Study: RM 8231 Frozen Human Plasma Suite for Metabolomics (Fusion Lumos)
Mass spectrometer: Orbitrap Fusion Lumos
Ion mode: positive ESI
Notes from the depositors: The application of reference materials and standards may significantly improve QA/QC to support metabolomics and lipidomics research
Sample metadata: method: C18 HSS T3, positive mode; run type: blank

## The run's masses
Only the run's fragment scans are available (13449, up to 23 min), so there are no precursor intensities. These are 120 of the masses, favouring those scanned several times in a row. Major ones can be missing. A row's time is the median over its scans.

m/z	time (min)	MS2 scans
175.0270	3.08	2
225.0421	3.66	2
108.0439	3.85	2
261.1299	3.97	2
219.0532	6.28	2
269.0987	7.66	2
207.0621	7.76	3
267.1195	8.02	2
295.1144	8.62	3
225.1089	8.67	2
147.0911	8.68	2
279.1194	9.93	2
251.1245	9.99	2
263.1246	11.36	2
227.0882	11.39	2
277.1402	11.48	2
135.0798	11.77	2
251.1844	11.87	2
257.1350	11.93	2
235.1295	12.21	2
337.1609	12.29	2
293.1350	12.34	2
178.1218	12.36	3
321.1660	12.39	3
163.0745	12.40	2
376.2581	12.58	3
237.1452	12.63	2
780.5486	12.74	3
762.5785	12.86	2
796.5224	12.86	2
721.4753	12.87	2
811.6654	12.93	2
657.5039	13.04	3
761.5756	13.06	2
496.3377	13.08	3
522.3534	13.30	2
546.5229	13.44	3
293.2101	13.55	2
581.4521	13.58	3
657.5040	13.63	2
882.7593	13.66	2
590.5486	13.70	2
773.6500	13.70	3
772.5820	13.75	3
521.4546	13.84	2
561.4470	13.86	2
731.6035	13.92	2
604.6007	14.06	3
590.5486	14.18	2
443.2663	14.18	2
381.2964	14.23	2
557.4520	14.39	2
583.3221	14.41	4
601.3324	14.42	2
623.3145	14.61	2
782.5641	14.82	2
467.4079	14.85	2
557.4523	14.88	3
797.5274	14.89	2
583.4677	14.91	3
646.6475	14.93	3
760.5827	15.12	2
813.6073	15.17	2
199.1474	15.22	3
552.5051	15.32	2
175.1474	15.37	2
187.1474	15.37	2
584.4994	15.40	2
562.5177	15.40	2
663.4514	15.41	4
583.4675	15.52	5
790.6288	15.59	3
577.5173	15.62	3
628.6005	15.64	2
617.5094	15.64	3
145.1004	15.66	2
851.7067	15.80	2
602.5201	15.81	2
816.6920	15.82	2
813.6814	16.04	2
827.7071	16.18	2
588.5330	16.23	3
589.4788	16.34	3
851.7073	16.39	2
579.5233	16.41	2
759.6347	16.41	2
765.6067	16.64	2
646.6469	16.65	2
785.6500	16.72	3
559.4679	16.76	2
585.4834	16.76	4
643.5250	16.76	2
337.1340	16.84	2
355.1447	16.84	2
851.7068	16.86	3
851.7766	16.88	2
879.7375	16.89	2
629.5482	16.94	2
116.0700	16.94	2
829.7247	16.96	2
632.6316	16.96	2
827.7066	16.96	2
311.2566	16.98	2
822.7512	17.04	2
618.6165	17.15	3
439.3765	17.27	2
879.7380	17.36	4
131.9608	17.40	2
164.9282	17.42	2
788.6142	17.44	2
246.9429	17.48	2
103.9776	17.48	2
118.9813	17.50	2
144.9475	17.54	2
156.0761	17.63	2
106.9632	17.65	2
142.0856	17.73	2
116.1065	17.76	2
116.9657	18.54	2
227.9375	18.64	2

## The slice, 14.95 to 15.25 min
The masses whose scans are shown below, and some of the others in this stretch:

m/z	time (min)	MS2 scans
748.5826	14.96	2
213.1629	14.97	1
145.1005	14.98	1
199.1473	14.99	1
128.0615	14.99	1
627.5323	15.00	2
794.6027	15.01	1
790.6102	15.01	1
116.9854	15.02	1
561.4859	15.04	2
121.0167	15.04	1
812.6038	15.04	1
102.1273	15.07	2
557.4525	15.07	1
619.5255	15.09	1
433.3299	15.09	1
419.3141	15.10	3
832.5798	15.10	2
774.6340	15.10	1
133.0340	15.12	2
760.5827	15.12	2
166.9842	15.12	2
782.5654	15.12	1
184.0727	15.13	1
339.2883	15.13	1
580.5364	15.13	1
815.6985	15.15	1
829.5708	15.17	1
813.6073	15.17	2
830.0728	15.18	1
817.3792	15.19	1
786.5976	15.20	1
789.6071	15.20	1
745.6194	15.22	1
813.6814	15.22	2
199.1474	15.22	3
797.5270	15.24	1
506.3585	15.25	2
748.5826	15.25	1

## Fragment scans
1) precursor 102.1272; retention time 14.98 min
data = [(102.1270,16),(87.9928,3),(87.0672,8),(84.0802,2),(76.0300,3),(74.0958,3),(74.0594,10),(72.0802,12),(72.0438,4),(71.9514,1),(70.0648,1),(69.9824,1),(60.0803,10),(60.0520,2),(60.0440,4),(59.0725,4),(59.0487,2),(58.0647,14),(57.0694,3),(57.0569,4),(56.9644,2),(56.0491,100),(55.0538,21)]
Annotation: Likely formula C6H15N ([M+H]+, ion C6H16N+).

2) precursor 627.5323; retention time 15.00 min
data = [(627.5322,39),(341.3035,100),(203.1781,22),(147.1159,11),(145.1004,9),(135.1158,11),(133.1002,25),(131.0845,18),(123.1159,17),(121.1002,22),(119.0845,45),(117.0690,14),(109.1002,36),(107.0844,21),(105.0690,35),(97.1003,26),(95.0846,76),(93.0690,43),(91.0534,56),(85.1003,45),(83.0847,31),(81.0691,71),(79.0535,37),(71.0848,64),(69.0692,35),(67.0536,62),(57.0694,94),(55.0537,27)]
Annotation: Tentative composition C41H71O4+. Estimated probability 0.51.
Assigned peaks:
  55.0537: C4H7+
  57.0694: C4H9+
  67.0536: C5H7+
  69.0692: C5H9+
  71.0848: C5H11+
  79.0535: C6H7+
  81.0691: C6H9+
  83.0847: C6H11+
  85.1003: C6H13+
  91.0534: C7H7+
  93.0690: C7H9+
  95.0846: C7H11+
  97.1003: C7H13+
  105.0690: C8H9+
  107.0844: C8H11+
  109.1002: C8H13+
  117.0690: C9H9+
  119.0845: C9H11+
  121.1002: C9H13+
  123.1159: C9H15+
  131.0845: C10H11+
  133.1002: C10H13+
  135.1158: C10H15+
  145.1004: C11H13+
  147.1159: C11H15+
  203.1781: C15H23+
  341.3035: C21H41O3+
  627.5322: precursor

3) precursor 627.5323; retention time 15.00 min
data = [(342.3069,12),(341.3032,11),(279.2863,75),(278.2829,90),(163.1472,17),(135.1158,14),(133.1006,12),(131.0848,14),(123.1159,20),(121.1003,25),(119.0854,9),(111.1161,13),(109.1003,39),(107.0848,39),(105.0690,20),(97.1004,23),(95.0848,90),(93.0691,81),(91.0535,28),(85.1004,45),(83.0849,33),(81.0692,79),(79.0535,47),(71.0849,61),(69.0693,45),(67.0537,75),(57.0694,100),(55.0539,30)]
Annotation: Likely formula C41H72O5 ([M+H-H2O]+, ion C41H71O4+). This scan alone may not settle the call. Estimated probability 0.80.
Assigned peaks:
  55.0539: C4H7+
  57.0694: C4H9+
  67.0537: C5H7+
  69.0693: C5H9+
  71.0849: C5H11+
  79.0535: C6H7+
  81.0692: C6H9+
  83.0849: C6H11+
  85.1004: C6H13+
  91.0535: C7H7+
  93.0691: C7H9+
  95.0848: C7H11+
  97.1004: C7H13+
  105.0690: C8H9+
  107.0848: C8H11+
  109.1003: C8H13+
  111.1161: C8H15+
  119.0854: C9H11+
  121.1003: C9H13+
  123.1159: C9H15+
  131.0848: C10H11+
  133.1006: C10H13+
  135.1158: C10H15+
  163.1472: C12H19+
  341.3032: C21H41O3+

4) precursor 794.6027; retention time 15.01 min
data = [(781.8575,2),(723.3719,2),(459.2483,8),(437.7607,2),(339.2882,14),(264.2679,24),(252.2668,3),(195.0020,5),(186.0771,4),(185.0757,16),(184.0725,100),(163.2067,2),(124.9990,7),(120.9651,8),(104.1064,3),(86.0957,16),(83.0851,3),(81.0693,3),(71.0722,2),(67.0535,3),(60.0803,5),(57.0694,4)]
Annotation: Lipid: PC O-38:5 (C46H84NO7P, [M+H]+).
Assigned peaks:
  57.0694: C4H9+
  60.0803: C3H10N+
  86.0957: C5H12N+
  124.9990: C2H6O4P+
  184.0725: C5H15NO4P+
  459.2483: C23H40O7P+

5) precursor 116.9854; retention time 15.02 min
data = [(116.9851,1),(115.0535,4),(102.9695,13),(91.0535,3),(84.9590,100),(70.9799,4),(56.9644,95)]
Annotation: Likely inorganic or metal-containing ion. Estimated probability 0.80.

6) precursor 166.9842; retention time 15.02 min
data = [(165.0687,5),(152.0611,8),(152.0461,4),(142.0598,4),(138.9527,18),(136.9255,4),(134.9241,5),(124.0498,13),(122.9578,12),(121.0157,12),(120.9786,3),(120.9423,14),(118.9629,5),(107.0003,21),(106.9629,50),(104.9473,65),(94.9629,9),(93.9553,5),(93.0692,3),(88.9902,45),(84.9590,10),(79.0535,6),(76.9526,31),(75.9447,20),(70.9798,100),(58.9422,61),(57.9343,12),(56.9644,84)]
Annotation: Likely inorganic or metal-containing ion. Estimated probability 0.80.

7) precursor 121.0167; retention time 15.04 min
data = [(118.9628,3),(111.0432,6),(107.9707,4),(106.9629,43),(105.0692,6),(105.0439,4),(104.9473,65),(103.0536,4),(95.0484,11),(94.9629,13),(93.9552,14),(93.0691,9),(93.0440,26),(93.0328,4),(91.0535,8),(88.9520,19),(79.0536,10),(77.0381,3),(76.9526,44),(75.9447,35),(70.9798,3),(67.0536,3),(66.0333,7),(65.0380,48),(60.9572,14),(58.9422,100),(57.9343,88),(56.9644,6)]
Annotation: Likely inorganic or metal-containing ion. Estimated probability 0.80.

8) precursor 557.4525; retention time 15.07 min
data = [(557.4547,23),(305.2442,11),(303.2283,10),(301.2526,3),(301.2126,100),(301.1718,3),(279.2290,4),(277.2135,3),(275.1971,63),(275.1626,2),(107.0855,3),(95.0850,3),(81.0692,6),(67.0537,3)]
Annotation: Likely formula C34H62O4 ([M+Na]+, ion C34H62NaO4+). This scan alone may not settle the call. Estimated probability 0.85.
Assigned peaks:
  81.0692: C6H9+
  275.1971: C16H28NaO2+
  279.2290: C18H31O2+
  301.2126: C18H30NaO2+
  303.2283: C18H32NaO2+
  305.2442: C20H33O2+
  557.4547: precursor
Possible structures for C34H62O4 [M+Na]+ (probability):
  FAHFA 18:2/16:0, CCCCCC=CCC=CCCCCCCCC(=O)OC(CCCCCCCC)CCCCCCC(=O)O, p=0.09
  9-[(9Z,12Z)-octadeca-9,12-dienoyl]oxyhexadecanoic acid, CCCCCC=CCC=CCCCCCCCC(=O)OC(CCCCCCC)CCCCCCCC(=O)O, p=0.06
  7-[(9Z,12Z)-octadeca-9,12-dienoyl]oxyhexadecanoic acid, CCCCCC=CCC=CCCCCCCCC(=O)OC(CCCCCCCCC)CCCCCC(=O)O, p=0.06
  10-[(9Z,12Z)-octadeca-9,12-dienoyl]oxyhexadecanoic acid, CCCCCC=CCC=CCCCCCCCC(=O)OC(CCCCCC)CCCCCCCCC(=O)O, p=0.05
  none of these, p=0.74

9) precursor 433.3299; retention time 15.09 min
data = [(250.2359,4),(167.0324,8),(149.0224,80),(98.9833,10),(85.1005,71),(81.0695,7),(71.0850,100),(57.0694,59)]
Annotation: Likely formula C27H44O4 ([M+H]+, ion C27H45O4+). Estimated probability 0.92.
Assigned peaks:
  57.0694: C4H9+
  71.0850: C5H11+
  81.0695: C6H9+
  85.1005: C6H13+
  149.0224: C8H5O3+
  167.0324: C8H7O4+
Possible structures for C27H44O4 [M+H]+ (probability):
  CC(C)CCCCCCCOC(=O)c1ccccc1C(=O)OCCCCCCC(C)C, p=0.14
  2-O-decyl 1-O-nonyl benzene-1,2-dicarboxylate, CCCCCCCCCCOC(=O)c1ccccc1C(=O)OCCCCCCCCC, p=0.09
  none of these, p=0.77

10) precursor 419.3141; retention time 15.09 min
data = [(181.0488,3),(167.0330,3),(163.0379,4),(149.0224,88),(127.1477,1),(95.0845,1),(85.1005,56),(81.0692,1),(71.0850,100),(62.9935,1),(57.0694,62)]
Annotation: The ion is best explained as C26H43O4+.
Assigned peaks:
  57.0694: C4H9+
  71.0850: C5H11+
  85.1005: C6H13+
  149.0224: C8H5O3+
  163.0379: C9H7O3+

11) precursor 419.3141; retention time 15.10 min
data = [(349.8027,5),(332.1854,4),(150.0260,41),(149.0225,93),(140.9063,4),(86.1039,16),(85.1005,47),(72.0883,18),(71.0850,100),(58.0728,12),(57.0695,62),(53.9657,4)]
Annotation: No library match. Ranked ion formulas (unconfirmed): C26H43O4+, score 0.72. If right, neutral C26H42O4, [M+H]+. Under C26H43O4+: fragments: 149.0225 C8H5O3+, 85.1005 C6H13+, 71.0850 C5H11+, 57.0695 C4H9+.

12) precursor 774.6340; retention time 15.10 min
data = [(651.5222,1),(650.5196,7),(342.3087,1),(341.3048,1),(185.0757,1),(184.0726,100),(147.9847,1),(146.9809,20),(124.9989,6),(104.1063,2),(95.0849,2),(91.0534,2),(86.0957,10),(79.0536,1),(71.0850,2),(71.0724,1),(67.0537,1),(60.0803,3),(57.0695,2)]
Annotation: Likely formula C44H88NO7P ([M+H]+, ion C44H89NO7P+). Estimated probability 0.96. Class: Glycerophospholipids.
Assigned peaks:
  86.0957: C5H12N+
  124.9989: C2H6O4P+
  184.0726: C5H15NO4P+

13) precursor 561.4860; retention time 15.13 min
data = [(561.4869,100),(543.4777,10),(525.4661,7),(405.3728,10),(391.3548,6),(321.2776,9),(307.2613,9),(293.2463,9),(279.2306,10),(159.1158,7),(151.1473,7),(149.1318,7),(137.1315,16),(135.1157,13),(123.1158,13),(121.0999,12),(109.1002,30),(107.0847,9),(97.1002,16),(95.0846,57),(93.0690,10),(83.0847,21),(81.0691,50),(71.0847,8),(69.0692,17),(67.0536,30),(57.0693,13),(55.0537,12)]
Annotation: The ion is C36H65O4+. Estimated probability 1.00.
Assigned peaks:
  55.0537: C4H7+
  57.0693: C4H9+
  67.0536: C5H7+
  69.0692: C5H9+
  71.0847: C5H11+
  81.0691: C6H9+
  83.0847: C6H11+
  93.0690: C7H9+
  95.0846: C7H11+
  97.1002: C7H13+
  107.0847: C8H11+
  109.1002: C8H13+
  121.0999: C9H13+
  123.1158: C9H15+
  135.1157: C10H15+
  137.1315: C10H17+
  149.1318: C11H17+
  151.1473: C11H19+
  159.1158: C12H15+
  279.2306: C18H31O2+
  293.2463: C19H33O2+
  307.2613: C20H35O2+
  391.3548: C26H47O2+ loss of C10H18O2
  561.4869: precursor

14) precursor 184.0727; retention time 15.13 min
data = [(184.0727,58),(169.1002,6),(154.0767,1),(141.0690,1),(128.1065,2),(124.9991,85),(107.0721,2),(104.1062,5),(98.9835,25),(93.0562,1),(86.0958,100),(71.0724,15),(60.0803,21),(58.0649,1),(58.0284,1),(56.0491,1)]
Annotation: The ion is C5H15NO4P+. May be an in-source fragment. Estimated probability 1.00.
Assigned peaks:
  60.0803: C3H10N+ loss of C2H5O4P
  86.0958: C5H12N+ loss of H3PO4
  98.9835: H4O4P+ loss of C5H11N
  104.1062: C5H14NO+ loss of HPO3
  124.9991: C2H6O4P+ loss of C3H9N
  184.0727: precursor

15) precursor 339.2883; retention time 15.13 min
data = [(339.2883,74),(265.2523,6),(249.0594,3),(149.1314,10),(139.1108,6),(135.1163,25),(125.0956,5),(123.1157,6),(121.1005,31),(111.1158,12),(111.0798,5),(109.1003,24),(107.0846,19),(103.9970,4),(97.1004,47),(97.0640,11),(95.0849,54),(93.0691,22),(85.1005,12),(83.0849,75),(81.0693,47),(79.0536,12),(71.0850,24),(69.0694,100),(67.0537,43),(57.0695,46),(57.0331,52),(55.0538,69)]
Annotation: The ion is C21H39O3+. Estimated probability 1.00.
Assigned peaks:
  55.0538: C4H7+
  57.0331: C3H5O+
  57.0695: C4H9+
  67.0537: C5H7+
  69.0694: C5H9+
  71.0850: C5H11+
  79.0536: C6H7+
  81.0693: C6H9+
  83.0849: C6H11+
  85.1005: C6H13+
  93.0691: C7H9+
  95.0849: C7H11+
  97.0640: C6H9O+
  97.1004: C7H13+
  107.0846: C8H11+
  109.1003: C8H13+
  111.0798: C7H11O+
  111.1158: C8H15+
  121.1005: C9H13+
  123.1157: C9H15+
  125.0956: C8H13O+
  135.1163: C10H15+
  139.1108: C9H15O+
  149.1314: C11H17+ loss of C10H22O3
  339.2883: precursor

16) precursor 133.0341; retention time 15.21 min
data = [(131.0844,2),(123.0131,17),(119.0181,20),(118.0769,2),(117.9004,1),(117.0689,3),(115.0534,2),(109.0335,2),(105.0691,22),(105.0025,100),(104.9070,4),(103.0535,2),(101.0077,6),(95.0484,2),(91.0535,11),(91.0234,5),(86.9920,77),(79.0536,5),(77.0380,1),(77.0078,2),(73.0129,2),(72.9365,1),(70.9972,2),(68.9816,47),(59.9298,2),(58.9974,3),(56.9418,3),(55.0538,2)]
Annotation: Probably not a sample metabolite as such: magnesium adduct ion, MgC3H9O4+. Estimated probability 0.97.

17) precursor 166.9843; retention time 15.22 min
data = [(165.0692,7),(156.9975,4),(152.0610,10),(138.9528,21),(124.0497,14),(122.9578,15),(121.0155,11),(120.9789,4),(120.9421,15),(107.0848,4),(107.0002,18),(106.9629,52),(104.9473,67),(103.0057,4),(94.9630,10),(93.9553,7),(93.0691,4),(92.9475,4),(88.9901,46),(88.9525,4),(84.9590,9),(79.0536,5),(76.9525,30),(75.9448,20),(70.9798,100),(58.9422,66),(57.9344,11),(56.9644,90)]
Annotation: Likely inorganic or metal-containing ion. Estimated probability 0.80.

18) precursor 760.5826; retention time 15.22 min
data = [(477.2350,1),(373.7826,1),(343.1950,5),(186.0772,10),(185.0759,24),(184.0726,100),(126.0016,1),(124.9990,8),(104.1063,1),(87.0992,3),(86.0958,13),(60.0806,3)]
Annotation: [M+H]+ of PC 34:1, C42H82NO8P (rule-based lipid annotation).
Assigned peaks:
  86.0958: C5H12N+
  124.9990: C2H6O4P+
  184.0726: C5H15NO4P+

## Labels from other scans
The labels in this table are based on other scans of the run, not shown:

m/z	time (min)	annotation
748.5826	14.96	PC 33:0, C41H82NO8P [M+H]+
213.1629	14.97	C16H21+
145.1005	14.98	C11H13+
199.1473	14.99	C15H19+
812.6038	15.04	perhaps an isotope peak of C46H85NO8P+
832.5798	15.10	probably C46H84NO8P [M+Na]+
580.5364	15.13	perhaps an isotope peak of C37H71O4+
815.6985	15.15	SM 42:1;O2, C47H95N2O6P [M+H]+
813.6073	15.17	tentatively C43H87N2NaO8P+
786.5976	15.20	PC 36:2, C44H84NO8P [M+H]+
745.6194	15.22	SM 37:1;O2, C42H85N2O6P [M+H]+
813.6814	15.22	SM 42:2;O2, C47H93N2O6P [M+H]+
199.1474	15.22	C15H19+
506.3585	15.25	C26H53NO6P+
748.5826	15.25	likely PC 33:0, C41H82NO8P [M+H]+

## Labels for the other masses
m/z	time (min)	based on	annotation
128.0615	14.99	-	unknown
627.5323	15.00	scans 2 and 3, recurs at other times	probably C41H72O5 [M+H-H2O]+ (perhaps background, or a peak's tail)
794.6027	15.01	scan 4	PC O-38:5, C46H84NO7P [M+H]+
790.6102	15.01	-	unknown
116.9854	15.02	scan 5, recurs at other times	probably an inorganic or metal-containing ion (perhaps background, or a peak's tail)
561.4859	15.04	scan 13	C36H65O4+
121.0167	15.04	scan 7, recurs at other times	probably an inorganic or metal-containing ion (perhaps background, or a peak's tail)
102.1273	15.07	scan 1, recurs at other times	probably C6H15N [M+H]+ (perhaps background, or a peak's tail)
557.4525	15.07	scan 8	probably C34H62O4 [M+Na]+
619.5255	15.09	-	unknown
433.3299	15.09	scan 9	probably C27H44O4 [M+H]+
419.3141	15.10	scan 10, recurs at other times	C26H43O4+ (perhaps background, or a peak's tail)
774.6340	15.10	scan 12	probably C44H88NO7P [M+H]+
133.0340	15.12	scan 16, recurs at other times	probably a magnesium adduct ion (perhaps background, or a peak's tail)
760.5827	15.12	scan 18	PC 34:1, C42H82NO8P [M+H]+
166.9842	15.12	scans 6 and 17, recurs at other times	probably an inorganic or metal-containing ion (perhaps background, or a peak's tail)
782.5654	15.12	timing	probably [M+Na]+ of the molecule that gives 760.5827 (PC 34:1)
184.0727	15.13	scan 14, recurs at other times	C5H15NO4P+ (perhaps background, or a peak's tail)
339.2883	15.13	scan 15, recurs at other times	C21H39O3+ (perhaps background, or a peak's tail)
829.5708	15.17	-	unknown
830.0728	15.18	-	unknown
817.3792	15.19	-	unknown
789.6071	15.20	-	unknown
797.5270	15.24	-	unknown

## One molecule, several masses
- At 15.12 min, 2 masses probably come from one molecule, PC 34:1 (C42H82NO8P): 760.5827 [M+H]+ and 782.5654 [M+Na]+.